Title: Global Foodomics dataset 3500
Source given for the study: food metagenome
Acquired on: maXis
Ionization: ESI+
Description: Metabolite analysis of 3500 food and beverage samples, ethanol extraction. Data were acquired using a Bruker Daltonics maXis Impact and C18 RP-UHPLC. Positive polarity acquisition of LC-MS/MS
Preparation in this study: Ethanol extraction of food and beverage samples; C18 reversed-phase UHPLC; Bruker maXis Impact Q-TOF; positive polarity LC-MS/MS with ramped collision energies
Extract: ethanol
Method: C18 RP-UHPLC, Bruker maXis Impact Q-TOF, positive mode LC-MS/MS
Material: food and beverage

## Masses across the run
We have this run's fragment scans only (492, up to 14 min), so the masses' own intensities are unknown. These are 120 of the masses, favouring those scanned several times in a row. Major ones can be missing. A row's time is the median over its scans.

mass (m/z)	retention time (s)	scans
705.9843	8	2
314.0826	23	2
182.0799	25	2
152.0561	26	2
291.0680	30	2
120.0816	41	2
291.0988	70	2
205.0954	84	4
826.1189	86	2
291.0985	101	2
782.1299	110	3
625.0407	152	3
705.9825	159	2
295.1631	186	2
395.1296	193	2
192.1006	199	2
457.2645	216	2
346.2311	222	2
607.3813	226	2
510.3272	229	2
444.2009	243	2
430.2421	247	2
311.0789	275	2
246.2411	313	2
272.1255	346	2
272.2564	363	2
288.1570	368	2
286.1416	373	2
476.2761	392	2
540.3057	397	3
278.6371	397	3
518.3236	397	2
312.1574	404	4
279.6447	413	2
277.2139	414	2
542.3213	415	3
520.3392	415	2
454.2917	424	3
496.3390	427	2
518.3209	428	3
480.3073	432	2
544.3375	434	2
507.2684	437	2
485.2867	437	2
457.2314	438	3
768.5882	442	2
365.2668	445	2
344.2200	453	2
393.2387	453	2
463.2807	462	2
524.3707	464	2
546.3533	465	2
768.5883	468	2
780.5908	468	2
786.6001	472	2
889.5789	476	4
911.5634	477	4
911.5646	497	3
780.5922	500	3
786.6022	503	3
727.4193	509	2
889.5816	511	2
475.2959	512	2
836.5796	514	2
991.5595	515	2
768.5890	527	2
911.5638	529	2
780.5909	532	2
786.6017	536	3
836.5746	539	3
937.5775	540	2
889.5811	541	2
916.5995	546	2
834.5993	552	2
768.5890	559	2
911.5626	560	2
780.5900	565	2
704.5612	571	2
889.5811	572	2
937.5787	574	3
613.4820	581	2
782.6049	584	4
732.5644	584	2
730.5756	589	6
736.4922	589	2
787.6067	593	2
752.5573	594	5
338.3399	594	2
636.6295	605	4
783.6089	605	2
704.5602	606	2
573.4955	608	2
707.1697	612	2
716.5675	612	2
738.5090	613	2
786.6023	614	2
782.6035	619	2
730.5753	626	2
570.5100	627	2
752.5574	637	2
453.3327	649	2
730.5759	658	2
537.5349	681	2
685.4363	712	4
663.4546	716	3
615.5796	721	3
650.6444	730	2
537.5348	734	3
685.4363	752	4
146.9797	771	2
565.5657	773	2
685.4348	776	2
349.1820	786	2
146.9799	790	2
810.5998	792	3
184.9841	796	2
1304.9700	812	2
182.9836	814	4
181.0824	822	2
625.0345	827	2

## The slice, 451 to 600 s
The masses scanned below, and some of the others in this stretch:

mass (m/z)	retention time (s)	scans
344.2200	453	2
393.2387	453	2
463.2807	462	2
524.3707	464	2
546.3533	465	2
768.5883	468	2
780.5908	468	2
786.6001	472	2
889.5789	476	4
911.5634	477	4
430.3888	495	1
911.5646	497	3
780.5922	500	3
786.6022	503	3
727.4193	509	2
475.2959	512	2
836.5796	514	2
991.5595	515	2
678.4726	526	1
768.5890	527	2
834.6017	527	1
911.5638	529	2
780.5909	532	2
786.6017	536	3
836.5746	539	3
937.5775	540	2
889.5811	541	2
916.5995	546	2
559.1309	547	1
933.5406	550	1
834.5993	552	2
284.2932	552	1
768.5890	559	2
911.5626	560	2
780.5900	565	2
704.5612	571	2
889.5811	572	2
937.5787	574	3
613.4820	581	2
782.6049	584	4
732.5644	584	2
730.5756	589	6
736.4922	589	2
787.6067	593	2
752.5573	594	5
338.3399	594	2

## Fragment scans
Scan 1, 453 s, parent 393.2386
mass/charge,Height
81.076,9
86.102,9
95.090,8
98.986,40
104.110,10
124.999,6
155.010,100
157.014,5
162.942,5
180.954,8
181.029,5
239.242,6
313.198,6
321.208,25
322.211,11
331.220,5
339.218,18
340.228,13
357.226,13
Ion formula probably C19H38O6P+.
Structure candidates for C19H37O6P [M+H]+, most likely first: CPA(16:0/0:0), CCCCCCCCCCCCCCCC(=O)OCC1COP(=O)(O)O1 0.48 | none of these 0.52
Assigned peaks: 98.986 H4O4P+ | 124.999 C2H6O4P+ | 155.010 C3H8O5P+

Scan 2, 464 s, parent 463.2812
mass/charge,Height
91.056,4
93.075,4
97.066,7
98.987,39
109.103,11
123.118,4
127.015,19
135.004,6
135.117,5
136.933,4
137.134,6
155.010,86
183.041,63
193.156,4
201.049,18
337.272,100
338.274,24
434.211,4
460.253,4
Tentatively CCCCCC=CCC=CCCCCCCCC(=O)OCC(O)COP(=O)(O)OCC or a related isomer (C23H43O7P, [M+H]+). Class: Glycerophospholipids.
Structure candidates for C23H43O7P [M+H]+, most likely first: CCCCCC=CCC=CCCCCCCCC(=O)OCC(O)COP(=O)(O)OCC 0.41 | CCCCCC=CCC=CCCCCCCCC(=O)OC(CO)COP(=O)(O)OCC (in silico) 0.05 | none of these 0.54
Assigned peaks: 91.056 C7H7+ | 97.066 C6H9O+ | 127.015 C2H8O4P+ | 135.117 C10H15+ | 137.134 C10H17+ | 155.010 C3H8O5P+ | 183.041 C5H12O5P+ | 337.272 C21H37O3+ (loss of C2H7O4P)

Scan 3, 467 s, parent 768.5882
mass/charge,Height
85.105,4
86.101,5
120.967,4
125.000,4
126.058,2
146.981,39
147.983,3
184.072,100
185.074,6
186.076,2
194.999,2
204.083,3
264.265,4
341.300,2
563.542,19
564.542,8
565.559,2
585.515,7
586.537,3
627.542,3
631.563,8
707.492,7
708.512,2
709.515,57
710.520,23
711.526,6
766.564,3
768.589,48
Ion formula probably C44H83NO7P+. This ion alone may not settle the call.
Assigned peaks: 125.000 C2H6O4P+ | 184.072 C5H15NO4P+ | 563.542 C37H71O3+ | 709.515 C41H74O7P+ (loss of C3H9N) | 768.589 C44H83NO7P+ precursor

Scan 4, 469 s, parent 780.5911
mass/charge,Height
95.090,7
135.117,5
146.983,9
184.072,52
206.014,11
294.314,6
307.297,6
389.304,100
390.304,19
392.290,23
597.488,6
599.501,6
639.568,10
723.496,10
Composition C45H83NO7P+; not identified further. Class: Glycerophospholipids.
Assigned peaks: 135.117 C10H15+ | 146.983 C4H4O4P+ | 184.072 C5H15NO4P+ | 294.314 C20H40N+ | 307.297 C21H39O+ | 389.304 C25H41O3+ | 639.568 C43H75O3+ (loss of C2H8NO4P)

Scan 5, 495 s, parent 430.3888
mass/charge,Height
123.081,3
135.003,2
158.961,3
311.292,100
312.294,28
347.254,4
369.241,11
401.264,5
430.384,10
Tentatively bis(2-hydroxyethyl)-methyl-(2-octadecanoyloxyethyl)azanium, CCCCCCCCCCCCCCCCCC(=O)OCC[N+](C)(CCO)CCO or a related isomer (C25H52NO4, [M]+).
Assigned peaks: 311.292 C20H39O2+ (loss of C5H13NO2) | 430.384 C25H52NO4+ precursor

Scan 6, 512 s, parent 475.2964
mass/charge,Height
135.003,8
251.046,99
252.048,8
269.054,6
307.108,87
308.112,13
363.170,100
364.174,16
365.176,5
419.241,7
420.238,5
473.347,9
Likely formula C28H43O4P ([M+H]+, ion C28H44O4P+). Class: Organic phosphoric acids and derivatives.
Assigned peaks: 251.046 C12H12O4P+ | 307.108 C16H20O4P+ (loss of C12H24) | 363.170 C20H28O4P+ (loss of C8H16)

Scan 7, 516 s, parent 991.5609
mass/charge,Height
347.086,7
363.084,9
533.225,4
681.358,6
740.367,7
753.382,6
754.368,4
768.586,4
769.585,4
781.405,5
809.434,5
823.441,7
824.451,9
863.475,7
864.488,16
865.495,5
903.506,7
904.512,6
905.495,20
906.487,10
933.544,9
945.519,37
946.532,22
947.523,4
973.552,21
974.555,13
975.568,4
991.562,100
Losses from the precursor: H2O to 973.552, C2H6O to 945.519.

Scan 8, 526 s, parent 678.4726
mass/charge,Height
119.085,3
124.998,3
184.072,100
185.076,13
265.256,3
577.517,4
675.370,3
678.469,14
Likely formula C35H68NO9P ([M+H]+, ion C35H69NO9P+).
Assigned peaks: 184.072 C5H15NO4P+ | 678.469 C35H69NO9P+ precursor

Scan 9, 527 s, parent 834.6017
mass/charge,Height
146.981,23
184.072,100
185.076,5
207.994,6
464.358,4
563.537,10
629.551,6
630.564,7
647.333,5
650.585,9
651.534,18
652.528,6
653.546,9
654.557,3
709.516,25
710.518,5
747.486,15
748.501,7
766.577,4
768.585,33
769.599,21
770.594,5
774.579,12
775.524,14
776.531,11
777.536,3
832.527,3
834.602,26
Likely the lipid PC 40:6 (C48H84NO8P, [M+H]+).
Assigned peaks: 184.072 C5H15NO4P+ | 629.551 C41H73O4+ | 709.516 C41H74O7P+ (loss of C7H11NO) | 774.579 C46H81NO6P+ (loss of C2H4O2) | 775.524 C45H76O8P+ (loss of C3H9N) | 776.531 C44H75NO8P+ (loss of C4H10) | 834.602 C48H85NO8P+ precursor

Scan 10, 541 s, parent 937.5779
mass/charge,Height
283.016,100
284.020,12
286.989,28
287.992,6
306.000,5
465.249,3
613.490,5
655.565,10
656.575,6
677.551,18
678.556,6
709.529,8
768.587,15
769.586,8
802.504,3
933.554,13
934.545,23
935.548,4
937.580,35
Likely the lipid PI 40:4 (C49H87O13P, [M+Na]+).

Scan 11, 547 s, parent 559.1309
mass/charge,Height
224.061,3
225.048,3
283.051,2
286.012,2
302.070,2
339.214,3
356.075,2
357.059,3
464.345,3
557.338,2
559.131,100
Likely siloxane background ion. This scan alone may not settle the call.

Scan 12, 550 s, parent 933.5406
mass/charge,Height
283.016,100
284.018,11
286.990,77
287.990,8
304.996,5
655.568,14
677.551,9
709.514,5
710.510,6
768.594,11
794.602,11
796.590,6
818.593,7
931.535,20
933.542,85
Likely formula C49H83O13P ([M+Na]+, ion C49H83NaO13P+).

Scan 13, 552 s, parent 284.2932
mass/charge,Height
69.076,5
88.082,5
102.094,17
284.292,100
Composition C18H38NO+; not identified further.

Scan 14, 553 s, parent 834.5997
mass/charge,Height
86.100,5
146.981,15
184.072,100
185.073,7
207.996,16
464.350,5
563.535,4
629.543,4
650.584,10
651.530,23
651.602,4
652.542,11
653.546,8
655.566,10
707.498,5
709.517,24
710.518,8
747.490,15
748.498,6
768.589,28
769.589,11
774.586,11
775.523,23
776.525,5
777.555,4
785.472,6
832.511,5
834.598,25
Likely the lipid PC 40:6 (C48H84NO8P, [M+H]+).
Assigned peaks: 184.072 C5H15NO4P+ | 655.566 C43H75O4+ (loss of C5H10NO4P) | 707.498 C41H72O7P+ (loss of C7H13NO) | 709.517 C41H74O7P+ (loss of C7H11NO) | 747.490 C43H72O8P+ (loss of C5H13N) | 748.498 C42H71NO8P+ (loss of C6H14) | 768.589 C44H83NO7P+ (loss of C4H2O) | 775.523 C45H76O8P+ (loss of C3H9N) | 834.598 C48H85NO8P+ precursor

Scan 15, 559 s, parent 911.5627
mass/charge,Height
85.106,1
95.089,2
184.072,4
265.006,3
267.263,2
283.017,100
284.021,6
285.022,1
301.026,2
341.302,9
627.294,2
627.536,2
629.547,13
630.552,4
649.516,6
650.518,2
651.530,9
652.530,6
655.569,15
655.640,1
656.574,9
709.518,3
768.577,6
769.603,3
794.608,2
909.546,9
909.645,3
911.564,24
Likely the lipid PI 38:3 (C47H85O13P, [M+Na]+).
Assigned peaks: 341.302 C21H41O3+ | 911.564 C47H85NaO13P+ precursor

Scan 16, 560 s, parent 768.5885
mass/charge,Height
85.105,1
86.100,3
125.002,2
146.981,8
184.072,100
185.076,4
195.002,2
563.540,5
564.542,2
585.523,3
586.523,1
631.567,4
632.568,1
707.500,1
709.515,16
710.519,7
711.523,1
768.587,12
Likely the lipid PC O-36:4 (C44H82NO7P, [M+H]+). This scan alone may not settle the call.
Assigned peaks: 184.072 C5H15NO4P+ | 563.540 C37H71O3+ | 709.515 C41H74O7P+ (loss of C3H9N) | 768.587 C44H83NO7P+ precursor

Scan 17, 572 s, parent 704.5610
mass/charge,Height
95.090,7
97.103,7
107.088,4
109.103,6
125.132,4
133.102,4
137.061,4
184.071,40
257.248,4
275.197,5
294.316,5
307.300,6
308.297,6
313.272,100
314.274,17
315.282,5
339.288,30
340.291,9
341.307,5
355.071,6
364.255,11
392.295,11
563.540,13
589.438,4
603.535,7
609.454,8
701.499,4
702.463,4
Composition C39H79NO7P+; not identified further. Class: Glycerophospholipids.
Assigned peaks: 97.103 C7H13+ | 109.103 C8H13+ | 133.102 C10H13+ | 184.071 C5H15NO4P+ | 257.248 C16H33O2+ | 294.316 C20H40N+ | 307.300 C21H39O+ | 308.297 C20H38NO+ | 313.272 C19H37O3+ | 339.288 C21H39O3+ | 341.307 C21H41O3+ | 392.295 C20H43NO4P+ | 563.540 C37H71O3+ (loss of C2H8NO4P) | 603.535 C39H71O4+

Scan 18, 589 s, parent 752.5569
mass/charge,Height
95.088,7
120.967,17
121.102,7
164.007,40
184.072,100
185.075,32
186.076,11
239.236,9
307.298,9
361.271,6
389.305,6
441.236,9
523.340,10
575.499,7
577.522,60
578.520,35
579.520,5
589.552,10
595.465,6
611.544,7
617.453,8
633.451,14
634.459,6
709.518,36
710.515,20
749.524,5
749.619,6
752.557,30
Ion formula probably C41H80NNaO7P+. Class: Glycerophospholipids.
Assigned peaks: 120.967 C2H2O4P+ | 121.102 C9H13+ | 164.007 C2H8NNaO4P+ | 239.236 C16H31O+ | 441.236 C21H39NaO6P+ | 709.518 C39H75NaO7P+ (loss of C2H5N) | 710.515 C38H74NNaO7P+ (loss of C3H6) | 752.557 C41H80NNaO7P+ precursor

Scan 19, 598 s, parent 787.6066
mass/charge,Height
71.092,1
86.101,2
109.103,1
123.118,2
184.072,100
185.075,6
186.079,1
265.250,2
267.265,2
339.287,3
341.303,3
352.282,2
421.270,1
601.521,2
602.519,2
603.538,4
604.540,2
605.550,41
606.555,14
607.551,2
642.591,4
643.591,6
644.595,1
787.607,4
Ion formula probably C44H85NO8P+. The selected precursor is its M+1 isotope peak.

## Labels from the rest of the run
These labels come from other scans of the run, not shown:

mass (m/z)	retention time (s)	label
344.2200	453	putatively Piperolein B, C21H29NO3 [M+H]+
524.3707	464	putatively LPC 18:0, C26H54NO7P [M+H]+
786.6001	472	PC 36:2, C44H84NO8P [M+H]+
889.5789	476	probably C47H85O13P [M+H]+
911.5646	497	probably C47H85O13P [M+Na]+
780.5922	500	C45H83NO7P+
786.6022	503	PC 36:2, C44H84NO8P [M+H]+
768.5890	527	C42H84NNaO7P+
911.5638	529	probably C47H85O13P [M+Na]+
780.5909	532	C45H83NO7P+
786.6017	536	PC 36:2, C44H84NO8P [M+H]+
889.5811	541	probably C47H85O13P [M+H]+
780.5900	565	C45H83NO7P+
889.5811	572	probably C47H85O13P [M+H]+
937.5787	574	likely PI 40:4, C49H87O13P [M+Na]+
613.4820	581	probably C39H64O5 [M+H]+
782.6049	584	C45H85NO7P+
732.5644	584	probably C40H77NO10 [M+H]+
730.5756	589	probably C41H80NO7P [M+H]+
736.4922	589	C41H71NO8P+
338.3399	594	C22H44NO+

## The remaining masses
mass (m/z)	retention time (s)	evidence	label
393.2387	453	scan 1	tentatively C19H38O6P+
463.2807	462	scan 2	tentatively CCCCCC=CCC=CCCCCCCCC(=O)OCC(O)COP(=O)(O)OCC or an isomer, C23H43O7P [M+H]+
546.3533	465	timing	probably [M+Na]+ of the molecule that gives 524.3707 (putatively LPC 18:0)
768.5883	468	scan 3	tentatively C44H83NO7P+
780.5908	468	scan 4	C45H83NO7P+
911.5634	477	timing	probably [M+Na]+ of the molecule that gives 889.5789 (C47H85O13P)
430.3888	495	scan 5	tentatively bis(2-hydroxyethyl)-methyl-(2-octadecanoyloxyethyl)azanium or an isomer, C25H52NO4 [M]+, usually a lab contaminant
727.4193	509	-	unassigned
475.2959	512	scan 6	probably C28H43O4P [M+H]+
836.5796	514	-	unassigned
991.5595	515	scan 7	unassigned
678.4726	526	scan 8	probably C35H68NO9P [M+H]+
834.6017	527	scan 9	likely PC 40:6, C48H84NO8P [M+H]+
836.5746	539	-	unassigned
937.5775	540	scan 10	likely PI 40:4, C49H87O13P [M+Na]+
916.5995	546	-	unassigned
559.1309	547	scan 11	probably a siloxane background ion
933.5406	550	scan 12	probably C49H83O13P [M+Na]+
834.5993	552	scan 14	likely PC 40:6, C48H84NO8P [M+H]+
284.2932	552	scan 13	probably C18H38NO+
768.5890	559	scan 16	likely PC O-36:4, C44H82NO7P [M+H]+
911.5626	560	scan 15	likely PI 38:3, C47H85O13P [M+Na]+
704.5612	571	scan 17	C39H79NO7P+
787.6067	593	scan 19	perhaps an isotope peak of C44H85NO8P+
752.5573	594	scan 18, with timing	probably [M+Na]+ of the molecule that gives 730.5756 (C41H80NO7P)

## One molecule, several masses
- At 464 s, 2 masses probably come from one molecule, putatively LPC 18:0 (C26H54NO7P): 524.3707 [M+H]+ and 546.3533 [M+Na]+.
- At 476 s, 2 masses probably come from one molecule, C47H85O13P: 889.5789 [M+H]+ and 911.5634 [M+Na]+.
- At 589 s, 2 masses probably come from one molecule, C41H80NO7P: 730.5756 [M+H]+ and 752.5573 [M+Na]+.